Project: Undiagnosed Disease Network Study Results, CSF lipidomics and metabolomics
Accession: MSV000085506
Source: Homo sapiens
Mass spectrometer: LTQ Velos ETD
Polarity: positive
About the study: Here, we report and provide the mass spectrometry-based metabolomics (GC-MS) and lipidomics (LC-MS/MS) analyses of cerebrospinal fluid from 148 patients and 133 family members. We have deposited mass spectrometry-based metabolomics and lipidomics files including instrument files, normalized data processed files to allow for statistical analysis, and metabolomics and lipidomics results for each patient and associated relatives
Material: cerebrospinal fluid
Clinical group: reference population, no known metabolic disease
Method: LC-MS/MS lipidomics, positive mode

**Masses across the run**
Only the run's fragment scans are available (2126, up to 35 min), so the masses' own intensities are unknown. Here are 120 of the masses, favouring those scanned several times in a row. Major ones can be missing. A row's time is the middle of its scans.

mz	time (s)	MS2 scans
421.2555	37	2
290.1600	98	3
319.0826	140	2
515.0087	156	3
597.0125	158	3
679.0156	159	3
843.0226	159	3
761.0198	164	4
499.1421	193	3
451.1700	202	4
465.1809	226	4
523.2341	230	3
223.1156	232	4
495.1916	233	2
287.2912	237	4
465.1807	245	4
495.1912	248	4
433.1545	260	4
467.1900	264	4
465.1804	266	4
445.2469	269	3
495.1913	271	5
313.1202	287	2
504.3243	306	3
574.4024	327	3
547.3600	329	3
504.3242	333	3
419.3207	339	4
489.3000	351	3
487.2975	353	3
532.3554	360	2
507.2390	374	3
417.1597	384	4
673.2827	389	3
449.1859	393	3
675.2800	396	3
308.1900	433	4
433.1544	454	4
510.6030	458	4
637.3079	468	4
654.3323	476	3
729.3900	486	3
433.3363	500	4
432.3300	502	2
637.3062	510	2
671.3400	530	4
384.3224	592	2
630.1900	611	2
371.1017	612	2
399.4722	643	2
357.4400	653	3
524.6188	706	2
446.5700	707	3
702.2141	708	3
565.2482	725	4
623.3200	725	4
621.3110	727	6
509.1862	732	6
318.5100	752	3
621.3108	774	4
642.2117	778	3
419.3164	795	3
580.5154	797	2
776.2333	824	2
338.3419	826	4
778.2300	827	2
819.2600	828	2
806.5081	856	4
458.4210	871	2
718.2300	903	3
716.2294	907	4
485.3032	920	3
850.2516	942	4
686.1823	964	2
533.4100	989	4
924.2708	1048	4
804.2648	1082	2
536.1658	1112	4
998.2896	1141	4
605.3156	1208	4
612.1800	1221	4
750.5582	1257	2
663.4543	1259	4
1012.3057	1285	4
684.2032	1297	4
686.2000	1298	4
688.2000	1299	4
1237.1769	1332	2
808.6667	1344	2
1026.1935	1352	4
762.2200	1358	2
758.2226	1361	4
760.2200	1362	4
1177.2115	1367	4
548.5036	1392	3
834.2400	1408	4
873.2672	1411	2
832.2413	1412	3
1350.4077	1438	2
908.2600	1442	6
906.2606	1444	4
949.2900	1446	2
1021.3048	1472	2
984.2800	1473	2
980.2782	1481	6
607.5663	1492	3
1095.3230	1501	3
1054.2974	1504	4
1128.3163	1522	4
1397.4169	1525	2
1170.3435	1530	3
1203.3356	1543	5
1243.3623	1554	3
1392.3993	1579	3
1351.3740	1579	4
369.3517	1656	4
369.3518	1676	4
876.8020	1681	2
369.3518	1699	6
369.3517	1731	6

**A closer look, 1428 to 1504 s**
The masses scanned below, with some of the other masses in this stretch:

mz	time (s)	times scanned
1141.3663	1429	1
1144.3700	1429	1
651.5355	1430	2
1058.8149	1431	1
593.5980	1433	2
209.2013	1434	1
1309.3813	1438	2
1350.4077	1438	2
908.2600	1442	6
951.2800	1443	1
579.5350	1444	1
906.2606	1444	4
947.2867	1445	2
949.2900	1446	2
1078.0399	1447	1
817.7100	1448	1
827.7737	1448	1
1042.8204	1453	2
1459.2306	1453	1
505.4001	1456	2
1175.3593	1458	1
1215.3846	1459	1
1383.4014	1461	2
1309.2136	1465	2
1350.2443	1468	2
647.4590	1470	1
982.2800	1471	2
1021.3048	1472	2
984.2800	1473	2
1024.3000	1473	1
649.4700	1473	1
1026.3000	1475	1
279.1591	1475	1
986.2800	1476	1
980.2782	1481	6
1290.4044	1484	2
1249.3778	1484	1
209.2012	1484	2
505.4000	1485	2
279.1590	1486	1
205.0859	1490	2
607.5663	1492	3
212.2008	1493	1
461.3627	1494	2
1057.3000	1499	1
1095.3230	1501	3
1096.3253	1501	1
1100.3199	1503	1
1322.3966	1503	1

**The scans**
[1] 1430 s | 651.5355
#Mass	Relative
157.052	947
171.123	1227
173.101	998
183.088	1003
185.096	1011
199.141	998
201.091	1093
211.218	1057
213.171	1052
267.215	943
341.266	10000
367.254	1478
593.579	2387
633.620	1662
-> Ion formula C43H71O4+; adduct and structure open. A better scan would help confirm this.

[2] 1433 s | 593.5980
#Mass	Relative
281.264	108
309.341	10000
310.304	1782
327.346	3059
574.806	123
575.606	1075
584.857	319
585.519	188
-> Tentative composition C38H77N2O2+. A better scan would help confirm this.
Chance of each structure for C38H76N2O2 [M+H]+: CCCCCCCCCCCCCCCCCC(=O)NCCNC(=O)CCCCCCCCCCCCCCCCC, p=0.34 | CC(C)CCCCCCCCCCCCCCC(=O)NCCNC(=O)CCCCCCCCCCCCCCC(C)C, p=0.03 | other, p=0.63

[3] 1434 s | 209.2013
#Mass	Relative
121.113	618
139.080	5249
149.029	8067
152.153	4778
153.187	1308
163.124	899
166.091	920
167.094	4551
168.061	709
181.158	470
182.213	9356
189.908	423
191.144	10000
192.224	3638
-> Tentative composition C13H25N2+. A better scan would help confirm this.

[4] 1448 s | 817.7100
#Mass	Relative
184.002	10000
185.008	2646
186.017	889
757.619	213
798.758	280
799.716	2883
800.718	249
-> A weak lead: SM 42:1;O2, C47H95N2O6P, [M+H]+. The selected precursor is its M+2 isotope peak.

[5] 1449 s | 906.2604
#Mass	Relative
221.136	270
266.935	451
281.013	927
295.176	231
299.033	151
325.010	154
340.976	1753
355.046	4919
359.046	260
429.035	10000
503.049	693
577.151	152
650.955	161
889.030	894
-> Likely siloxane background ion. A better scan would help confirm this.

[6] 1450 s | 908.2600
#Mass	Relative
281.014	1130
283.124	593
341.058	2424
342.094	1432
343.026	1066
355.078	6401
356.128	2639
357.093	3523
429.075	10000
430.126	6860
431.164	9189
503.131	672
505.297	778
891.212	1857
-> Likely siloxane background ion. A better scan would help confirm this.

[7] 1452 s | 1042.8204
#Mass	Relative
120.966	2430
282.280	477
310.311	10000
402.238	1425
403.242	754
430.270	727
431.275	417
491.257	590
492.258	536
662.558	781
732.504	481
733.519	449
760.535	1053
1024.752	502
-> Tentative composition C63H113NO8P+.
Annotated peaks: 733.519 C43H74O7P+ | 431.275 C33H35+ | 310.311 C20H40NO+ | 282.280 C18H36NO+

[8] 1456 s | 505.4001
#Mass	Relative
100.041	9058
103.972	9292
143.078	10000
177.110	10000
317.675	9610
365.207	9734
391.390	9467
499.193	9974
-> Tentative composition C30H53N2O4+. A better scan would help confirm this.

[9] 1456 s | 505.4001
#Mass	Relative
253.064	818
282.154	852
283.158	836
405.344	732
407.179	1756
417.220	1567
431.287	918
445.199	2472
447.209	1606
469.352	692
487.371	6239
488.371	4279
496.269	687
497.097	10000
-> Tentative composition C30H53N2O4+. A better scan would help confirm this.

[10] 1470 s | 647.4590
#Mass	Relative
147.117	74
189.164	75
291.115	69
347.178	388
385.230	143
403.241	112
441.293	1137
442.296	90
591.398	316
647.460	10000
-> Tentatively Irgafos 168, CC(C)(C)c1ccc(OP(Oc2ccc(C(C)(C)C)cc2C(C)(C)C)Oc2ccc(C(C)(C)C)cc2C(C)(C)C)c(C(C)(C)C)c1 (C42H63O3P, [M+H]+).
Chance of each structure for C42H63O3P [M+H]+: Irgafos 168, CC(C)(C)c1ccc(OP(Oc2ccc(C(C)(C)C)cc2C(C)(C)C)Oc2ccc(C(C)(C)C)cc2C(C)(C)C)c(C(C)(C)C)c1, p=0.61 | tris(3,5-ditert-butylphenyl) phosphite, CC(C)(C)c1cc(OP(Oc2cc(C(C)(C)C)cc(C(C)(C)C)c2)Oc2cc(C(C)(C)C)cc(C(C)(C)C)c2)cc(C(C)(C)C)c1, p=0.07 | other, p=0.32
Annotated peaks: 647.460 precursor | 591.398 C38H56O3P+ (C4H8 lost) | 403.241 C24H36O3P+ | 347.178 C20H28O3P+ | 291.115 C16H20O3P+ | 189.164 C14H21+ | 147.117 C11H15+

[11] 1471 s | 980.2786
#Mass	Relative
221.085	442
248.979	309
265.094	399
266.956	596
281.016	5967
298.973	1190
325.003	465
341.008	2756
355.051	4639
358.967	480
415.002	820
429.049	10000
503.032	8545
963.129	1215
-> Likely siloxane background ion. A better scan would help confirm this.

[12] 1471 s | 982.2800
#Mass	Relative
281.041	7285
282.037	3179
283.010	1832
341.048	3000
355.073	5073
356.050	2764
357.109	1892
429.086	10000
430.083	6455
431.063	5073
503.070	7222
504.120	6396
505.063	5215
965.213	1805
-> Likely siloxane background ion. A better scan would help confirm this.

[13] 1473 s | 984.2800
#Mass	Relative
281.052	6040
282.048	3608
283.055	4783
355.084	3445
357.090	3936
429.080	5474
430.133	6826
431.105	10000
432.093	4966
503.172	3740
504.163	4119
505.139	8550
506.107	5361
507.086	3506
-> Likely siloxane background ion. A better scan would help confirm this.

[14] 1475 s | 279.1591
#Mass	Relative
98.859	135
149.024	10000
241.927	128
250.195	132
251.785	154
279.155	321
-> Ion C16H23O4+, likely [M+H]+ of C16H22O4; structure open. Likely class: Benzene and substituted derivatives.
Chance of each structure for C16H22O4 [M+H]+: Dibutyl phthalate, CCCCOC(=O)c1ccccc1C(=O)OCCCC, p=0.30 | Diisobutyl phthalate, CC(C)COC(=O)c1ccccc1C(=O)OCC(C)C, p=0.07 | Octyl hydrogen phthalate, CCCCCCCCOC(=O)c1ccccc1C(=O)O, p=0.07 | other, p=0.56
Annotated peaks: 149.024 C8H5O3+

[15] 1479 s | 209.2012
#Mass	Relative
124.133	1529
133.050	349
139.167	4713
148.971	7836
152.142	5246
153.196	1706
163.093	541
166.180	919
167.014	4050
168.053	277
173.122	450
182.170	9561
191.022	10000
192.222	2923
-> Ion formula C13H25N2+; adduct and structure open. A better scan would help confirm this.

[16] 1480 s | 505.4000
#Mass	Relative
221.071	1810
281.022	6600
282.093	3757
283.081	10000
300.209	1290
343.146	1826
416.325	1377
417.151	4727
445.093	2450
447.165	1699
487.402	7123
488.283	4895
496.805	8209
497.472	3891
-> Tentative composition C30H53N2O4+. A better scan would help confirm this. Much of the strong signal is not assigned to this ion.

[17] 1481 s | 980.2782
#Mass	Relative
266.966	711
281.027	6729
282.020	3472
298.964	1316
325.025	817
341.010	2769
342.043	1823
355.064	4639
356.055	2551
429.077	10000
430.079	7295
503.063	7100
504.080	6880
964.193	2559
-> Likely siloxane background ion. A better scan would help confirm this.

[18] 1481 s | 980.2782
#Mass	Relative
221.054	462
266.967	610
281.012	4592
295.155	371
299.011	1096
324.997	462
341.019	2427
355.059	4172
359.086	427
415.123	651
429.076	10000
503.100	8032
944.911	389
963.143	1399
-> Likely siloxane background ion. A better scan would help confirm this.

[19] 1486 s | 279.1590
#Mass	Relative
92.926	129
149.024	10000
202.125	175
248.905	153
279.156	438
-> Ion C16H23O4+, likely [M+H]+ of C16H22O4; structure open.
Chance of each structure for C16H22O4 [M+H]+: Octyl hydrogen phthalate, CCCCCCCCOC(=O)c1ccccc1C(=O)O, p=0.28 | Dibutyl phthalate, CCCCOC(=O)c1ccccc1C(=O)OCCCC, p=0.07 | Diisobutyl phthalate, CC(C)COC(=O)c1ccccc1C(=O)OCC(C)C, p=0.06 | other, p=0.59
Annotated peaks: 149.024 C8H5O3+

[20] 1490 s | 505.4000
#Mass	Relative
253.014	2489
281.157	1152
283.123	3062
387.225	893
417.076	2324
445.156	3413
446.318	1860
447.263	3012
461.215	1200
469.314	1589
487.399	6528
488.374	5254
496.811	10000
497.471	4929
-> Tentative composition C30H53N2O4+. A better scan would help confirm this. Much of the strong signal is not assigned to this ion.

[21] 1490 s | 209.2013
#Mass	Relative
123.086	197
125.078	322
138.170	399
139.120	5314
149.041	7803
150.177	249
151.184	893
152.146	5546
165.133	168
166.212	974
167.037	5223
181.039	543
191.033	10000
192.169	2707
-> Tentative composition C13H25N2+. A better scan would help confirm this. Much of the strong signal is not assigned to this ion.

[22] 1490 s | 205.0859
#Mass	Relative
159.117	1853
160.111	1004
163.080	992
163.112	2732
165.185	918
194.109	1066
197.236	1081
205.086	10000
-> Tentative composition C12H13O3+. A better scan would help confirm this.

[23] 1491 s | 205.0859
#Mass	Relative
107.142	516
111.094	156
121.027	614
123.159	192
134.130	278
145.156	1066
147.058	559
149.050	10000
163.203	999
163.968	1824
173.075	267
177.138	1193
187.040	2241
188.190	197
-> Tentative composition C12H13O3+. A better scan would help confirm this. Much of the strong signal is not assigned to this ion.

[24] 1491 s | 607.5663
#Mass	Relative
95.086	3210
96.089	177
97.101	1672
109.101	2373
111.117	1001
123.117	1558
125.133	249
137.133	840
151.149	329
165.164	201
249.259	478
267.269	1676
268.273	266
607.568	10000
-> Ion formula C39H75O4+; adduct and structure open.
Annotated peaks: 607.568 precursor | 267.269 C18H35O+ | 249.259 C18H33+ | 165.164 C12H21+ | 151.149 C11H19+ | 137.133 C10H17+ | 125.133 C9H17+ | 123.117 C9H15+ | 111.117 C8H15+ | 109.101 C8H13+ | 97.101 C7H13+ | 95.086 C7H11+

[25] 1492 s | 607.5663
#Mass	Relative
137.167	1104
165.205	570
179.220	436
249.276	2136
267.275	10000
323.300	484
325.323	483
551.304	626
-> Ion formula C39H75O4+; adduct and structure open. A better scan would help confirm this.

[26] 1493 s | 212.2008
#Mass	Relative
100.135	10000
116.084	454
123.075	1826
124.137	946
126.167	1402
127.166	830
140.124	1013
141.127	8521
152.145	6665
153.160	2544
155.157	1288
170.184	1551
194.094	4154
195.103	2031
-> Tentative composition C13H26NO+.

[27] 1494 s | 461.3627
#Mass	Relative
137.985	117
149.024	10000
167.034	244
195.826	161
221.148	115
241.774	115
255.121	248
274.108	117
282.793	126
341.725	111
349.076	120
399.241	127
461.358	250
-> Ion C29H49O4+, likely [M+H]+ of C29H48O4; structure open. Likely class: Benzene and substituted derivatives.
Chance of each structure for C29H48O4 [M+H]+: 1-O-decyl 2-O-undecyl benzene-1,2-dicarboxylate, CCCCCCCCCCCOC(=O)c1ccccc1C(=O)OCCCCCCCCCC, p=0.16 | 2-henicosoxycarbonylbenzoic acid, CCCCCCCCCCCCCCCCCCCCCOC(=O)c1ccccc1C(=O)O, p=0.10 | 2-O-heptan-2-yl 1-O-tetradecyl benzene-1,2-dicarboxylate, CCCCCCCCCCCCCCOC(=O)c1ccccc1C(=O)OC(C)CCCCC, p=0.03 | other, p=0.71
Annotated peaks: 149.024 C8H5O3+

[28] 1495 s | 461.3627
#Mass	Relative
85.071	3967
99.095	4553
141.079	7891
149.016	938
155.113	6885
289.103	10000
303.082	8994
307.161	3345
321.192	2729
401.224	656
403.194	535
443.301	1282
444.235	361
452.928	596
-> Ion formula C29H49O4+; adduct and structure open. A better scan would help confirm this. Much of the strong signal is not assigned to this ion.

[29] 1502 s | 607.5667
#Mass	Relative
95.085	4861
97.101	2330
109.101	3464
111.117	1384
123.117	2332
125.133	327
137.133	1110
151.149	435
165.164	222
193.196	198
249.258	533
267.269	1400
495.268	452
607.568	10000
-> Ion formula C39H75O4+; adduct and structure open.
Annotated peaks: 607.568 precursor | 267.269 C18H35O+ | 249.258 C18H33+ | 193.196 C14H25+ | 165.164 C12H21+ | 151.149 C11H19+ | 137.133 C10H17+ | 125.133 C9H17+ | 123.117 C9H15+ | 111.117 C8H15+ | 109.101 C8H13+ | 97.101 C7H13+ | 95.085 C7H11+

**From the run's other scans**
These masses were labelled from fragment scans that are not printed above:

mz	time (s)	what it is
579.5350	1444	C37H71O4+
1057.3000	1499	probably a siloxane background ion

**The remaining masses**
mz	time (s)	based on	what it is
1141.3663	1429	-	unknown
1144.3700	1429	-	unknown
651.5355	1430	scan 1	probably C43H71O4+
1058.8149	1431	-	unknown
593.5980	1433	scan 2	tentatively C38H77N2O2+
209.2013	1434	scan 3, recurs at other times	tentatively C13H25N2+ (perhaps background, or a peak's tail)
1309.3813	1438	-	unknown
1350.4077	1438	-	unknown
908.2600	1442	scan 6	probably a siloxane background ion
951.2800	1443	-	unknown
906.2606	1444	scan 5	probably a siloxane background ion
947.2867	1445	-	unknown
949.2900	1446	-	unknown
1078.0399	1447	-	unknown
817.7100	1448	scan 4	perhaps an isotope peak of C47H96N2O6P+
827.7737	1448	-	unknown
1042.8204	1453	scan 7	tentatively C63H113NO8P+
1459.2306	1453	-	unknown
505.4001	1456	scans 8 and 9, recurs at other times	tentatively C30H53N2O4+ (perhaps background, or a peak's tail)
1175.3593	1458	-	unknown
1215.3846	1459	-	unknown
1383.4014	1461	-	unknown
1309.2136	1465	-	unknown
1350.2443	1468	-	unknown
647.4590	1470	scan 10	tentatively Irgafos 168, C42H63O3P [M+H]+, usually a lab contaminant
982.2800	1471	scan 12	probably a siloxane background ion
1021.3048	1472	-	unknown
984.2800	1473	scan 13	probably a siloxane background ion
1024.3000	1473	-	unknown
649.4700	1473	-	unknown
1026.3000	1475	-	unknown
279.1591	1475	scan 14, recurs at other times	probably C16H22O4 [M+H]+ (perhaps background, or a peak's tail)
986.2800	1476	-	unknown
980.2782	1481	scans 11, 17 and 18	probably a siloxane background ion
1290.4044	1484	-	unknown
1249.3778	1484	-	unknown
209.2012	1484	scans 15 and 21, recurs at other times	probably C13H25N2+ (perhaps background, or a peak's tail)
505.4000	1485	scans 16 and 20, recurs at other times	tentatively C30H53N2O4+ (the spectrum may be mixed) (perhaps background, or a peak's tail)
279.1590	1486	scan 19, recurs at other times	probably C16H22O4 [M+H]+ (perhaps background, or a peak's tail)
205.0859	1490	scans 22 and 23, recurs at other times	tentatively C12H13O3+ (perhaps background, or a peak's tail)
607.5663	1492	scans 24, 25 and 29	C39H75O4+
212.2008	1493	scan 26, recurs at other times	tentatively C13H26NO+ (perhaps background, or a peak's tail)
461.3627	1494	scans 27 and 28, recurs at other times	probably C29H48O4 [M+H]+ (perhaps background, or a peak's tail)
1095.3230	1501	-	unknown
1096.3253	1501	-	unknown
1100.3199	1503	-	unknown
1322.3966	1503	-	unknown